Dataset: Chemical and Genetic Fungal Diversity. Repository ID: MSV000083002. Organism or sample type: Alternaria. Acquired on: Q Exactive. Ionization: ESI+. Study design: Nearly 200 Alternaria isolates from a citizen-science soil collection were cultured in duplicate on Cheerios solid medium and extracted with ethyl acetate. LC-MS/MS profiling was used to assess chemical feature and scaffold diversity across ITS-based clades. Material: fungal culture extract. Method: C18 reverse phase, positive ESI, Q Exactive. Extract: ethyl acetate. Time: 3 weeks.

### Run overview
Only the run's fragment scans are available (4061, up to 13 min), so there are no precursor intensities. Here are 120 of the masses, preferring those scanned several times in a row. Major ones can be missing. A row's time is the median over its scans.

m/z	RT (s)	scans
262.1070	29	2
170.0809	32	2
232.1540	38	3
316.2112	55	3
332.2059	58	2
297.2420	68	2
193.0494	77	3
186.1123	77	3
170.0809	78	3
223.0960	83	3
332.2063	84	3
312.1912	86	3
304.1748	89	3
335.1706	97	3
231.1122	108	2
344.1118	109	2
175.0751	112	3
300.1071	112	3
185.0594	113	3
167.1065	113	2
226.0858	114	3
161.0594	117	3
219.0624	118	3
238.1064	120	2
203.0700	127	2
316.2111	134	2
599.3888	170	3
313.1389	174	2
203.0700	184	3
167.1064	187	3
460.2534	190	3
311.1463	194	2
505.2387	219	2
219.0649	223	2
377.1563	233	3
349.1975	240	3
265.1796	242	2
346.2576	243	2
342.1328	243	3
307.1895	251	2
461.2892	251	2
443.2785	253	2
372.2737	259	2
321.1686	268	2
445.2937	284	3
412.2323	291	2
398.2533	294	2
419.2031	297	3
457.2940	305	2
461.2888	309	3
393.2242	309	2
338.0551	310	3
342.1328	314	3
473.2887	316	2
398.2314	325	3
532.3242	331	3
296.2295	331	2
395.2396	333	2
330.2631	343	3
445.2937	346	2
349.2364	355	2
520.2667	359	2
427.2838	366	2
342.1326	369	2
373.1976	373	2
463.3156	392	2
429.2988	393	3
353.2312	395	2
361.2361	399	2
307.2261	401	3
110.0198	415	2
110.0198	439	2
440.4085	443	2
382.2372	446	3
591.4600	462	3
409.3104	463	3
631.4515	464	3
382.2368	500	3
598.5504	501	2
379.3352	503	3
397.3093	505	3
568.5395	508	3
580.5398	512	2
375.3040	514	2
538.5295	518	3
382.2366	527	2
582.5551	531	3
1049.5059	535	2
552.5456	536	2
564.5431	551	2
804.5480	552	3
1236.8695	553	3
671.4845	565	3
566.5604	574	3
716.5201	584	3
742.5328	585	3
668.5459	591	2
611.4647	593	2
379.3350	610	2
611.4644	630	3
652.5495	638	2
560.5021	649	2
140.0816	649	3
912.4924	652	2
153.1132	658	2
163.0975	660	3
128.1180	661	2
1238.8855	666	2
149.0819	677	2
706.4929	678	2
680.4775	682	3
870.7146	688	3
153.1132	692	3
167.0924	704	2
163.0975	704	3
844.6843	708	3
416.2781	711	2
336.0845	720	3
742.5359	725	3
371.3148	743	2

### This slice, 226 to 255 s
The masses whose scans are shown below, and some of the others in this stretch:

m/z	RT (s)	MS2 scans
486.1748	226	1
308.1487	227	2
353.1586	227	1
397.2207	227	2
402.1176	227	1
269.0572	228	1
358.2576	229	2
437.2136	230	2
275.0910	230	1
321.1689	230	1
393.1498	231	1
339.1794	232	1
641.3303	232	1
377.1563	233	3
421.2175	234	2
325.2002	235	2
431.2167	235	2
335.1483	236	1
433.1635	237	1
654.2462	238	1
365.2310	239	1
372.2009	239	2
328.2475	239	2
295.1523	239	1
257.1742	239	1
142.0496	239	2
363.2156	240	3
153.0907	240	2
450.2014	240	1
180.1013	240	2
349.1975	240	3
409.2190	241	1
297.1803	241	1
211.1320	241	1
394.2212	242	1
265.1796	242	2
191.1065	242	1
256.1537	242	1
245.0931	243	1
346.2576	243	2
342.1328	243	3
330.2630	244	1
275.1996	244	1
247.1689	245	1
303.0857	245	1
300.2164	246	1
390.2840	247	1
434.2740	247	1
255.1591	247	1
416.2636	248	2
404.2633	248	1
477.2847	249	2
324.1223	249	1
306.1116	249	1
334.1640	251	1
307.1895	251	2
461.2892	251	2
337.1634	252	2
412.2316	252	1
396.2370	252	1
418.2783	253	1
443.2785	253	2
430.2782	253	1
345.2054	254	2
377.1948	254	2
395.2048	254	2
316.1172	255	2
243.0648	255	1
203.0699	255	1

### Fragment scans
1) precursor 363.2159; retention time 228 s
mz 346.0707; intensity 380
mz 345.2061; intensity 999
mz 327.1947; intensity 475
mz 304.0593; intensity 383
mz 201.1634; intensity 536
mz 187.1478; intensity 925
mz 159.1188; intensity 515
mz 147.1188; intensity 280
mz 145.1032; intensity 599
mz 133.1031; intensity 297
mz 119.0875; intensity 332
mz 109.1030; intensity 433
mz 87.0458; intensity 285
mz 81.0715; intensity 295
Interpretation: Ion formula C21H31O5+; adduct and structure open. This scan alone may not settle the call. Some main peaks are unassigned, so the spectrum may be mixed.

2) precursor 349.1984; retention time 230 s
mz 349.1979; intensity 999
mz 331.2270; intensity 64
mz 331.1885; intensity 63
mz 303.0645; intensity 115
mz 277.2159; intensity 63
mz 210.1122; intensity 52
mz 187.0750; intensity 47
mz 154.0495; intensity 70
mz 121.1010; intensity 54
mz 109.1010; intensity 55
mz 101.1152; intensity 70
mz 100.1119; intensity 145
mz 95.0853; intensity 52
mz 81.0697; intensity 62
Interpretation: Best ion formula, uncertain: C18H30NaO5+. This scan alone may not settle the call.
Ranked candidates for C18H30O5 [M+Na]+:
  0.08 2,3-dinor-15-F2t-IsoP, CCCCCC(O)C=CC1C(O)CC(O)C1CC=CCC(=O)O
  0.03 2,3-Dinor-PGE1, CCCCCC(O)C=CC1C(O)CC(=O)C1CCCCC(=O)O
  0.89 not listed
Peaks:
  81.0697 C6H9+
  95.0853 C7H11+
  109.1010 C8H13+
  187.0750 C12H11O2+
  349.1979 precursor

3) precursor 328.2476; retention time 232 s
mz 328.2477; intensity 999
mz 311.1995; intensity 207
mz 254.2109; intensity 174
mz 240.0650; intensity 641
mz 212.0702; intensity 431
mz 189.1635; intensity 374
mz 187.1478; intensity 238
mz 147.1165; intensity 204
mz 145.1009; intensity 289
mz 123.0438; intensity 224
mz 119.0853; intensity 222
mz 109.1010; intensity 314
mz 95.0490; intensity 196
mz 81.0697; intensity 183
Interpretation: Ion formula C18H34NO4+; adduct and structure open. This scan alone may not settle the call.
Peaks:
  81.0697 C6H9+
  95.0490 C6H7O+
  109.1010 C8H13+
  119.0853 C9H11+
  123.0438 C7H7O2+
  145.1009 C11H13+
  147.1165 C11H15+
  254.2109 C15H28NO2+ (C3H6O2 lost)
  328.2477 precursor

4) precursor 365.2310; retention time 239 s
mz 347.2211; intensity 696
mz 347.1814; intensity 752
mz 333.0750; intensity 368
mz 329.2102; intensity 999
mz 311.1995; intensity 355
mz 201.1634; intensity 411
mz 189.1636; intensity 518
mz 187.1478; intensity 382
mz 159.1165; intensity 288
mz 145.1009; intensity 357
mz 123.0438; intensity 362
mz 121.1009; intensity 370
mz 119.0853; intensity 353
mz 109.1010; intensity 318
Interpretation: C21H33O5+; most likely C21H32O5 as [M+H]+. No structure assigned.
Peaks:
  109.1010 C8H13+
  119.0853 C9H11+
  123.0438 C7H7O2+
  145.1009 C11H13+
  159.1165 C12H15+
  187.1478 C14H19+
  189.1636 C14H21+
  201.1634 C15H21+
  311.1995 C21H27O2+ (3 H2O lost)
  329.2102 C21H29O3+ (2 H2O lost)
  347.2211 C21H31O4+ (H2O lost)

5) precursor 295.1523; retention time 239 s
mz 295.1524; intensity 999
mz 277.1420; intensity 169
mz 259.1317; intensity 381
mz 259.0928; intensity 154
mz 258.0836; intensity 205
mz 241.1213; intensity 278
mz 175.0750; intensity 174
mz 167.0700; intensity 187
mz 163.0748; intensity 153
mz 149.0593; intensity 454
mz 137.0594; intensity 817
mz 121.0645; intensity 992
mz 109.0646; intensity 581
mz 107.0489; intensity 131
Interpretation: C16H23O5+; most likely C16H22O5 as [M+H]+. No structure assigned.
Peaks:
  107.0489 C7H7O+
  109.0646 C7H9O+
  121.0645 C8H9O+
  137.0594 C8H9O2+
  149.0593 C9H9O2+
  163.0748 C10H11O2+
  167.0700 C9H11O3+
  175.0750 C11H11O2+
  241.1213 C16H17O2+ (3 H2O lost)
  259.1317 C16H19O3+ (2 H2O lost)
  277.1420 C16H21O4+ (H2O lost)
  295.1524 precursor

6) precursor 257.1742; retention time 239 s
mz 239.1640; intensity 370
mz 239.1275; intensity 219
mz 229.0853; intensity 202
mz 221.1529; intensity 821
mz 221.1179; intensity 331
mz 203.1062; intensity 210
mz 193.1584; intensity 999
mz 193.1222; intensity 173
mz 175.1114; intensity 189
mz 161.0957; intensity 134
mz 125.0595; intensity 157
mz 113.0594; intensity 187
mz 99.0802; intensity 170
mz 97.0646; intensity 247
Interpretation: Ion formula C14H25O4+; adduct and structure open.
Peaks:
  97.0646 C6H9O+
  99.0802 C6H11O+
  113.0594 C6H9O2+
  125.0595 C7H9O2+
  161.0957 C11H13O+
  175.1114 C12H15O+
  193.1222 C12H17O2+
  193.1584 C13H21O+ (CH2O2 + H2O lost)
  221.1529 C14H21O2+ (2 H2O lost)
  239.1640 C14H23O3+ (H2O lost)

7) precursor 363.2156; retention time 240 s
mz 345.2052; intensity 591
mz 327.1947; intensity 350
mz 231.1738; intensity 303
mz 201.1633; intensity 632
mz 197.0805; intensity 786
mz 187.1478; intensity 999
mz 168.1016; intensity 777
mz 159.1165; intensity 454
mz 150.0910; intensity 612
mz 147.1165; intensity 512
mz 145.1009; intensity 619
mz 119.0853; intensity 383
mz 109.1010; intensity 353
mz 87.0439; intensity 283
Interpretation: C21H31O5+; most likely C21H30O5 as [M+H]+. No structure assigned.
Peaks:
  87.0439 C4H7O2+
  109.1010 C8H13+
  119.0853 C9H11+
  145.1009 C11H13+
  147.1165 C11H15+
  159.1165 C12H15+
  187.1478 C14H19+
  197.0805 C10H13O4+
  201.1633 C15H21+
  231.1738 C16H23O+
  327.1947 C21H27O3+ (2 H2O lost)
  345.2052 C21H29O4+ (H2O lost)

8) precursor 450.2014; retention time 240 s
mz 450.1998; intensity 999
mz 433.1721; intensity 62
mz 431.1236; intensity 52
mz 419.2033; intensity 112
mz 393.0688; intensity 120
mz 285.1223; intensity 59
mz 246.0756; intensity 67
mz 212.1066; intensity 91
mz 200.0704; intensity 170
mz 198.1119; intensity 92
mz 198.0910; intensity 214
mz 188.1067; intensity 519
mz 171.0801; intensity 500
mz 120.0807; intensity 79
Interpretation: C25H28N3O5+; most likely C25H27N3O5 as [M+H]+. No structure assigned.
Peaks:
  120.0807 C8H10N+
  171.0801 C12H11O+
  188.1067 C12H14NO+
  198.0910 C13H12NO+
  198.1119 C10H16NO3+
  200.0704 C12H10NO2+
  212.1066 C14H14NO+
  246.0756 C13H12NO4+
  285.1223 C16H17N2O3+
  450.1998 precursor

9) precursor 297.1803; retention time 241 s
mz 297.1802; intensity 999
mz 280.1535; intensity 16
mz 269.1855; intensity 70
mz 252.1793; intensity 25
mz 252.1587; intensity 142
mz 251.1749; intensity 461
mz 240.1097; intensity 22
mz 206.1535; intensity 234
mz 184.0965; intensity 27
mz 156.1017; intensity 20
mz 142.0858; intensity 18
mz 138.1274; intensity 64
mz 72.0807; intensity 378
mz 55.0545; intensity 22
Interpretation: Ion formula C15H25N2O4+; adduct and structure open.
Peaks:
  55.0545 C4H7+
  72.0807 C4H10N+
  138.1274 C9H16N+
  142.0858 C7H12NO2+
  156.1017 C8H14NO2+
  184.0965 C9H14NO3+
  206.1535 C13H20NO+ (C2H5NO3 lost)
  251.1749 C14H23N2O2+ (CH2O2 lost)
  252.1587 C14H22NO3+ (CH3NO lost)
  269.1855 C14H25N2O3+ (CO lost)
  297.1802 precursor

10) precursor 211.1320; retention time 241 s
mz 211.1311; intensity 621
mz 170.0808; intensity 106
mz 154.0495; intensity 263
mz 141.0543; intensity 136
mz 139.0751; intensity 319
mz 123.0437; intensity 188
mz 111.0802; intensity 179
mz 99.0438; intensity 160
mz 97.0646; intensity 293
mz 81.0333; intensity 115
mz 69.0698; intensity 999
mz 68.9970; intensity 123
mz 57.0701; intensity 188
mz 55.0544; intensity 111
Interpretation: Ion formula C12H19O3+; adduct and structure open.
Peaks:
  55.0544 C4H7+
  57.0701 C4H9+
  68.9970 C3HO2+
  69.0698 C5H9+
  81.0333 C5H5O+
  97.0646 C6H9O+
  99.0438 C5H7O2+
  111.0802 C7H11O+
  123.0437 C7H7O2+ (C5H12O lost)
  139.0751 C8H11O2+ (C4H8O lost)
  141.0543 C7H9O3+ (C5H10 lost)
  211.1311 precursor

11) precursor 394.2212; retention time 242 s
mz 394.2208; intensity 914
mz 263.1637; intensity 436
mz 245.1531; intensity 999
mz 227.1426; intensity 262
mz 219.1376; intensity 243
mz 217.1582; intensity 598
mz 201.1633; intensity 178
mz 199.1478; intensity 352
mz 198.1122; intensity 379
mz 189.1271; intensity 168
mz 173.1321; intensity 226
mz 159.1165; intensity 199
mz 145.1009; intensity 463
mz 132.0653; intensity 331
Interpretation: Ion formula C21H32NO6+; adduct and structure open.
Peaks:
  132.0653 C5H10NO3+
  145.1009 C11H13+
  159.1165 C12H15+
  173.1321 C13H17+
  189.1271 C13H17O+
  198.1122 C10H16NO3+
  199.1478 C15H19+
  201.1633 C15H21+
  217.1582 C15H21O+
  219.1376 C14H19O2+
  227.1426 C16H19O+
  245.1531 C16H21O2+
  263.1637 C16H23O3+
  394.2208 precursor

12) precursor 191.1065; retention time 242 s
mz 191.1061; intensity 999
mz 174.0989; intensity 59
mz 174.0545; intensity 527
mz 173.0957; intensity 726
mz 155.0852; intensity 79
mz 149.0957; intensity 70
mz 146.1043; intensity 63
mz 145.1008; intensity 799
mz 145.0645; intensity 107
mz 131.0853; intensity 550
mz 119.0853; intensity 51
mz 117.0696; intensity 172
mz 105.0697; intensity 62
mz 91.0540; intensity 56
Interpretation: Ion formula C12H15O2+; adduct and structure open.
Peaks:
  91.0540 C7H7+
  105.0697 C8H9+ (C4H6O2 lost)
  117.0696 C9H9+ (C3H6O2 lost)
  119.0853 C9H11+ (C3H4O2 lost)
  131.0853 C10H11+ (C2H4O2 lost)
  145.0645 C10H9O+ (C2H6O lost)
  145.1008 C11H13+ (CH2O2 lost)
  149.0957 C10H13O+ (C2H2O lost)
  155.0852 C12H11+ (2 H2O lost)
  173.0957 C12H13O+ (H2O lost)
  191.1061 precursor

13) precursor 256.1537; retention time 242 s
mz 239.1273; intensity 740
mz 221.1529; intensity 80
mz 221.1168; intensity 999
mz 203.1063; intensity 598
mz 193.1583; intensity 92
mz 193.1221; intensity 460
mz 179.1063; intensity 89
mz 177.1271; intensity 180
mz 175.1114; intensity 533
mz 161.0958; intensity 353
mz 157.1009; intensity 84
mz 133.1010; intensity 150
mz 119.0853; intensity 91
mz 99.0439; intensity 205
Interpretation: C13H22NO4+; most likely C13H18O4 as [M+NH4]+. No structure assigned.
Ranked candidates for C13H18O4 [M+NH4]+:
  0.06 CC12CCC(O)(CC=CC3CC(=O)OC3C1)O2
  0.05 CC12CCC(=O)C(CCC(=O)O)C1CCC2=O
  0.89 not listed
Peaks:
  99.0439 C5H7O2+
  119.0853 C9H11+
  133.1010 C10H13+
  157.1009 C12H13+
  161.0958 C11H13O+
  175.1114 C12H15O+
  177.1271 C12H17O+ (CH5NO3 lost)
  179.1063 C11H15O2+ (C2H7NO2 lost)
  193.1221 C12H17O2+ (CH5NO2 lost)
  203.1063 C13H15O2+ (2 H2O + NH3 lost)
  221.1168 C13H17O3+ (H2O + NH3 lost)
  239.1273 C13H19O4+ (NH3 lost)

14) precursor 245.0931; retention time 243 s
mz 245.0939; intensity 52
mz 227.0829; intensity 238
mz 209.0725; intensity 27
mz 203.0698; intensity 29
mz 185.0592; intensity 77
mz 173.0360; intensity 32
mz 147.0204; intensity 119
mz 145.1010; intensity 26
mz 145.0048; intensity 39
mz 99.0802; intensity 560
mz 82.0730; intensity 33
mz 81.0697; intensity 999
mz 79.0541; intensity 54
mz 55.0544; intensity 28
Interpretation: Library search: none. Tentative formulas, best first: C11H18O4P+ 0.76; C16H14NaO+ 0.14. Top candidate: [M+H]+ of C11H17O4P. If C11H18O4P+: assigned product ions: 227.0829 C11H16O3P+, 147.0204 C5H8O3P+, 99.0802 C6H11O+, 81.0697 C6H9+, 79.0541 C6H7+. Mass differences fit H2O to 227.0829.

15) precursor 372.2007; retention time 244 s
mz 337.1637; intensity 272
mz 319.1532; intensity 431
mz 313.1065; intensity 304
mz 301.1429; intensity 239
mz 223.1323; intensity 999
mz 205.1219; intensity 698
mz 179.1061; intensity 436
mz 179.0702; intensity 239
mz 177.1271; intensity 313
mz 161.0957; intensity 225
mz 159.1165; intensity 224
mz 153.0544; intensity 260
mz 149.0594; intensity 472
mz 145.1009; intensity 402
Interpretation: C18H30NO7+; most likely C18H26O7 as [M+NH4]+. No structure assigned.
Peaks:
  145.1009 C11H13+
  149.0594 C9H9O2+
  153.0544 C8H9O3+
  159.1165 C12H15+
  161.0957 C11H13O+
  177.1271 C12H17O+
  179.0702 C10H11O3+
  179.1061 C11H15O2+
  205.1219 C13H17O2+
  223.1323 C13H19O3+
  301.1429 C18H21O4+
  319.1532 C18H23O5+ (2 H2O + NH3 lost)
  337.1637 C18H25O6+ (H2O + NH3 lost)

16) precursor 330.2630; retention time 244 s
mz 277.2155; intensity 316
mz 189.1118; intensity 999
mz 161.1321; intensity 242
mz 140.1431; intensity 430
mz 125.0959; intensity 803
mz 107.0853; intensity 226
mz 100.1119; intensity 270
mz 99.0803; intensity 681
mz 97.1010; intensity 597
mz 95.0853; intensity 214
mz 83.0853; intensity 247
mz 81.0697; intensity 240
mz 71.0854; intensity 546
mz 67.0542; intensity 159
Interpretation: Ion formula C18H36NO4+; adduct and structure open. Likely class: Fatty Acyls.
Peaks:
  67.0542 C5H7+
  71.0854 C5H11+
  81.0697 C6H9+
  83.0853 C6H11+
  95.0853 C7H11+
  97.1010 C7H13+
  99.0803 C6H11O+
  107.0853 C8H11+
  125.0959 C8H13O+
  161.1321 C12H17+
  189.1118 C9H17O4+
  277.2155 C18H29O2+ (2 H2O + NH3 lost)

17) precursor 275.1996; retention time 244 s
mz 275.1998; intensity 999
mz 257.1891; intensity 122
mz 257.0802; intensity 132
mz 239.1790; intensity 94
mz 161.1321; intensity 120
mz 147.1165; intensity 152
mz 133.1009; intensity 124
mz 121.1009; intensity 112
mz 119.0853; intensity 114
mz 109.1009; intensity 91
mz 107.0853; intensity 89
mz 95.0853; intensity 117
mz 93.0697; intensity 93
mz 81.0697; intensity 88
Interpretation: Ion formula C18H27O2+; adduct and structure open. Likely class: Fatty Acyls.
Peaks:
  81.0697 C6H9+
  93.0697 C7H9+
  95.0853 C7H11+
  107.0853 C8H11+
  109.1009 C8H13+
  119.0853 C9H11+
  133.1009 C10H13+
  147.1165 C11H15+
  161.1321 C12H17+
  239.1790 C18H23+ (2 H2O lost)
  257.1891 C18H25O+ (H2O lost)
  275.1998 precursor

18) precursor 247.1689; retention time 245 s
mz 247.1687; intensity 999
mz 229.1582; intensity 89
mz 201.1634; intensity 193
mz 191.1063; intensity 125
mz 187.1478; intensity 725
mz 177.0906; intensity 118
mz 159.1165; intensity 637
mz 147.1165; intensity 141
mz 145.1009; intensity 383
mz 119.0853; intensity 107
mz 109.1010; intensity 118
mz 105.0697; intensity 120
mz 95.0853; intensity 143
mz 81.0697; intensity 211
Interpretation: Ion formula C16H23O2+; adduct and structure open.
Peaks:
  81.0697 C6H9+
  95.0853 C7H11+
  105.0697 C8H9+
  109.1010 C8H13+
  119.0853 C9H11+
  145.1009 C11H13+
  147.1165 C11H15+
  159.1165 C12H15+ (C4H8O2 lost)
  177.0906 C11H13O2+ (C5H10 lost)
  187.1478 C14H19+ (C2H4O2 lost)
  191.1063 C12H15O2+ (C4H8 lost)
  201.1634 C15H21+ (CH2O2 lost)
  229.1582 C16H21O+ (H2O lost)
  247.1687 precursor

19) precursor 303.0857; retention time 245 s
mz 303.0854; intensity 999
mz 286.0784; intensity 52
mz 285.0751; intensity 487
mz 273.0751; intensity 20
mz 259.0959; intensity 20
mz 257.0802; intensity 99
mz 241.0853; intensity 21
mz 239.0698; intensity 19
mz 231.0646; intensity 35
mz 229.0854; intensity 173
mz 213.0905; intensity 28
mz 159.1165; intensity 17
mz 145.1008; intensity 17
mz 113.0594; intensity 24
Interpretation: Ion formula C16H15O6+; adduct and structure open.
Peaks:
  113.0594 C6H9O2+
  213.0905 C14H13O2+ (C2H2O4 lost)
  229.0854 C14H13O3+ (C2H2O3 lost)
  231.0646 C13H11O4+ (C3H4O2 lost)
  241.0853 C15H13O3+ (CH2O3 lost)
  257.0802 C15H13O4+ (CH2O2 lost)
  259.0959 C15H15O4+ (CO2 lost)
  273.0751 C15H13O5+ (CH2O lost)
  285.0751 C16H13O5+ (H2O lost)
  303.0854 precursor

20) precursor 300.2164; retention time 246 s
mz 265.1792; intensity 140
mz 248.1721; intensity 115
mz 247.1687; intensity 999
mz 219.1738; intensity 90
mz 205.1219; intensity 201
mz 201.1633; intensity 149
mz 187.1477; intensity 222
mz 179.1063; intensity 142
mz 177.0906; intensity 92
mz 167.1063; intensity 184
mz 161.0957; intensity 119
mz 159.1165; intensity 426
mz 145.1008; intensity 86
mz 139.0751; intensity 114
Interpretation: C16H30NO4+; most likely C16H26O4 as [M+NH4]+. No structure assigned.
Ranked candidates for C16H26O4 [M+NH4]+:
  0.11 CC12CCC3C(C)(C)C(O)CC(O)C3(C)C1CC(=O)O2
  0.06 CC12CC(O)C3C(C)(C)C(O)CCC3(C)C1CC(=O)O2
  0.83 not listed
Peaks:
  139.0751 C8H11O2+
  145.1008 C11H13+
  159.1165 C12H15+
  161.0957 C11H13O+
  167.1063 C10H15O2+
  187.1477 C14H19+
  201.1633 C15H21+
  205.1219 C13H17O2+
  219.1738 C15H23O+
  247.1687 C16H23O2+ (2 H2O + NH3 lost)
  265.1792 C16H25O3+ (H2O + NH3 lost)

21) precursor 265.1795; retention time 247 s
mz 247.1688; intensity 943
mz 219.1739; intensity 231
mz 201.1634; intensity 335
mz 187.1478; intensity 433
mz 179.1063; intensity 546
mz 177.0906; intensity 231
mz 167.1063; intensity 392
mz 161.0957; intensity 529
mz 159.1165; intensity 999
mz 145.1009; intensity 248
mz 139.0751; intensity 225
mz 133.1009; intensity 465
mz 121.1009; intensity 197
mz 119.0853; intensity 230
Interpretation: Elutes with scan 20, and together they fit one molecule, C16H26O4, as [M+NH4]+ there and [M+H-H2O]+ here. So this ion is probably C16H25O3+.
Peaks:
  119.0853 C9H11+
  133.1009 C10H13+
  139.0751 C8H11O2+
  145.1009 C11H13+
  159.1165 C12H15+
  161.0957 C11H13O+
  167.1063 C10H15O2+ (C6H10O lost)
  177.0906 C11H13O2+ (C5H12O lost)
  179.1063 C11H15O2+ (C5H10O lost)
  187.1478 C14H19+ (C2H6O3 lost)
  201.1634 C15H21+ (CH2O2 + H2O lost)
  219.1739 C15H23O+ (CH2O2 lost)
  247.1688 C16H23O2+ (H2O lost)

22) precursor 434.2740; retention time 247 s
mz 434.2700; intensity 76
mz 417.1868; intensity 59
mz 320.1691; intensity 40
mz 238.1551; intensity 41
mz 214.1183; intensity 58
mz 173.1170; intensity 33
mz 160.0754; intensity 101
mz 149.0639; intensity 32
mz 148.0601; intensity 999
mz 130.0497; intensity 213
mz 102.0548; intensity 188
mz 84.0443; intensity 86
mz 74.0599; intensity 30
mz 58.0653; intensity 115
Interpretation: Best ion formula, uncertain: C21H40NO8+. This ion alone may not settle the call.
Peaks:
  58.0653 C3H8N+
  84.0443 C4H6NO+
  102.0548 C4H8NO2+
  130.0497 C5H8NO3+
  148.0601 C5H10NO4+
  160.0754 C10H10NO+
  320.1691 C14H26NO7+
  434.2700 precursor

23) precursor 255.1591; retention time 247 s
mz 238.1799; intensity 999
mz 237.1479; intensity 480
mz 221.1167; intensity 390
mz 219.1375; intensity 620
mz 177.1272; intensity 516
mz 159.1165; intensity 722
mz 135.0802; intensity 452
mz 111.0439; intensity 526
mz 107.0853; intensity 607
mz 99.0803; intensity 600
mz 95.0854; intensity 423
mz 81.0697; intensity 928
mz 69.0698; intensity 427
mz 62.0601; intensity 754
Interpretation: Ion formula C14H23O4+; adduct and structure open.
Peaks:
  69.0698 C5H9+
  81.0697 C6H9+
  95.0854 C7H11+
  99.0803 C6H11O+
  107.0853 C8H11+
  111.0439 C6H7O2+
  135.0802 C9H11O+
  159.1165 C12H15+
  177.1272 C12H17O+ (C2H6O3 lost)
  219.1375 C14H19O2+ (2 H2O lost)
  221.1167 C13H17O3+
  237.1479 C14H21O3+ (H2O lost)

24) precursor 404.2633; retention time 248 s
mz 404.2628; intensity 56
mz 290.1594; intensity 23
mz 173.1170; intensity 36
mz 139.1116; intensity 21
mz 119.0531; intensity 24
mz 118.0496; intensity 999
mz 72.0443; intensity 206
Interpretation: Best ion formula, uncertain: C20H38NO7+. This ion alone may not settle the call.

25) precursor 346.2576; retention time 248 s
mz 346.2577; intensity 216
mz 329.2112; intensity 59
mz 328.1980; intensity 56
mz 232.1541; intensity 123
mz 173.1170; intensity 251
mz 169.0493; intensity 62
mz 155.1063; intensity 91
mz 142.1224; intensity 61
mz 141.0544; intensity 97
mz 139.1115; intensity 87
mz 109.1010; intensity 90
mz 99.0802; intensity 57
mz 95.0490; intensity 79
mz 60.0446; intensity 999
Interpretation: Best ion formula, uncertain: C18H36NO5+.
Peaks:
  60.0446 C2H6NO+
  95.0490 C6H7O+
  99.0802 C6H11O+
  109.1010 C8H13+
  139.1115 C9H15O+
  141.0544 C7H9O3+
  142.1224 C8H16NO+
  155.1063 C9H15O2+
  169.0493 C8H9O4+
  173.1170 C9H17O3+
  232.1541 C11H22NO4+
  346.2577 precursor

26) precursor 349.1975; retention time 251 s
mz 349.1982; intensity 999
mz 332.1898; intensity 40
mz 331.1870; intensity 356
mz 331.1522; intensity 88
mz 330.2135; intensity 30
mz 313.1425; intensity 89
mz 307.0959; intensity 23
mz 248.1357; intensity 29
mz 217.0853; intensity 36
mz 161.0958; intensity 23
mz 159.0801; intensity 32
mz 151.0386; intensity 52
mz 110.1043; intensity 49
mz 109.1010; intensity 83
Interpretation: C18H30NaO5+; most likely C18H30O5 as [M+Na]+. No structure assigned.
Peaks:
  109.1010 C8H13+
  151.0386 C8H7O3+
  159.0801 C11H11O+
  161.0958 C11H13O+
  331.1870 C18H28NaO4+ (H2O lost)
  349.1982 precursor

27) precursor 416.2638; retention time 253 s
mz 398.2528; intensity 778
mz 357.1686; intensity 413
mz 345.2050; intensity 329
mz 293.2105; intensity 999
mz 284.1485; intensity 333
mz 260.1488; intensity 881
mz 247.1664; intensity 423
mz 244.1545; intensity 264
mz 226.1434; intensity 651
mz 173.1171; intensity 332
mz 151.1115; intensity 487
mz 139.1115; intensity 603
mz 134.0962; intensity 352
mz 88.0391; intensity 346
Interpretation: C21H38NO7+; most likely C21H37NO7 as [M+H]+. No structure assigned.
Peaks:
  88.0391 C3H6NO2+
  134.0962 C9H12N+
  139.1115 C9H15O+
  151.1115 C10H15O+
  173.1171 C9H17O3+
  226.1434 C12H20NO3+
  244.1545 C12H22NO4+
  260.1488 C12H22NO5+
  284.1485 C14H22NO5+
  293.2105 C18H29O3+
  345.2050 C21H29O4+
  398.2528 C21H36NO6+ (H2O lost)

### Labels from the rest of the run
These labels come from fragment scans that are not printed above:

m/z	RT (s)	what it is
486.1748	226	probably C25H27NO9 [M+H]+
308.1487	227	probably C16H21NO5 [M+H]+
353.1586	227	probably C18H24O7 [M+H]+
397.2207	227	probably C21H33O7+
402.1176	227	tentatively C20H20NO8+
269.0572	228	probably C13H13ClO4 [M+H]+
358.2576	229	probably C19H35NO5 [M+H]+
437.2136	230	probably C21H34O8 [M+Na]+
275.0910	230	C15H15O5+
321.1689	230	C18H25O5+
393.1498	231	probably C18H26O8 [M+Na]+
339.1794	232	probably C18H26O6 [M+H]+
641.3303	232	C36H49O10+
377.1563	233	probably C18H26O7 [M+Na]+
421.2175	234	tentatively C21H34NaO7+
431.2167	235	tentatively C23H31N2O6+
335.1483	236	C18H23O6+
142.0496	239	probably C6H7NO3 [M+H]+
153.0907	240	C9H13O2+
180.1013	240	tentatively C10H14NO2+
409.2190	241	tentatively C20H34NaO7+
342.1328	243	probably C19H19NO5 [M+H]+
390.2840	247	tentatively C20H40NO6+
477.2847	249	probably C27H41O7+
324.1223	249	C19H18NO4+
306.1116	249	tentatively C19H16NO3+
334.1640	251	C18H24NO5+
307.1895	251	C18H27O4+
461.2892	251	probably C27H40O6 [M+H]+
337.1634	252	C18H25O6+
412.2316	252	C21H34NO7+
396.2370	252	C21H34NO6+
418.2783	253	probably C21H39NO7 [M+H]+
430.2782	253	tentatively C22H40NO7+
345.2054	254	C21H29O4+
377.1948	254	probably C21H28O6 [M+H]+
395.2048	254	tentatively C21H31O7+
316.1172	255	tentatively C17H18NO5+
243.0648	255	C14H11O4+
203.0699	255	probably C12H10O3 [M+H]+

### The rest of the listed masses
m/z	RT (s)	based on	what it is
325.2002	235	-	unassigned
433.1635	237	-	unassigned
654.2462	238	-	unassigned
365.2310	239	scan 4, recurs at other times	probably C21H32O5 [M+H]+ (perhaps background, or a peak's tail)
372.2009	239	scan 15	probably C18H26O7 [M+NH4]+
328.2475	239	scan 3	probably C18H34NO4+
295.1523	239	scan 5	probably C16H22O5 [M+H]+
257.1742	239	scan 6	C14H25O4+
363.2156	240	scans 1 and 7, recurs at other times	probably C21H30O5 [M+H]+ (perhaps background, or a peak's tail)
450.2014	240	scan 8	probably C25H27N3O5 [M+H]+
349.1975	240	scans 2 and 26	probably C18H30O5 [M+Na]+
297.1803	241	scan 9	C15H25N2O4+
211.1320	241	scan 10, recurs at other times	C12H19O3+ (perhaps background, or a peak's tail)
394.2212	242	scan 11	C21H32NO6+
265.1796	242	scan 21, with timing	probably [M+H-H2O]+ of the molecule that gives 300.2164 (C16H26O4)
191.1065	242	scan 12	C12H15O2+
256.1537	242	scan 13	probably C13H18O4 [M+NH4]+
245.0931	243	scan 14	unassigned
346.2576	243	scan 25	tentatively C18H36NO5+
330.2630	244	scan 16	C18H36NO4+
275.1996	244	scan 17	C18H27O2+
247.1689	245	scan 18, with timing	probably [M+H-2H2O]+ of the molecule that gives 300.2164 (C16H26O4)
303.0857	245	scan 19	C16H15O6+
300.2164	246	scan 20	probably C16H26O4 [M+NH4]+
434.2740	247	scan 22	tentatively C21H40NO8+
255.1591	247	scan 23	C14H23O4+
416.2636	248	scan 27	probably C21H37NO7 [M+H]+
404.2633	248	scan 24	tentatively C20H38NO7+
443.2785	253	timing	probably [M+H-H2O]+ of the molecule that gives 461.2892 (C27H40O6)

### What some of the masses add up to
- At 246 s, 3 masses probably come from one molecule, C16H26O4: 300.2164 [M+NH4]+, 265.1796 [M+H-H2O]+ and 247.1689 [M+H-2H2O]+.
- At 251 s, 2 masses probably come from one molecule, C27H40O6: 461.2892 [M+H]+ and 443.2785 [M+H-H2O]+.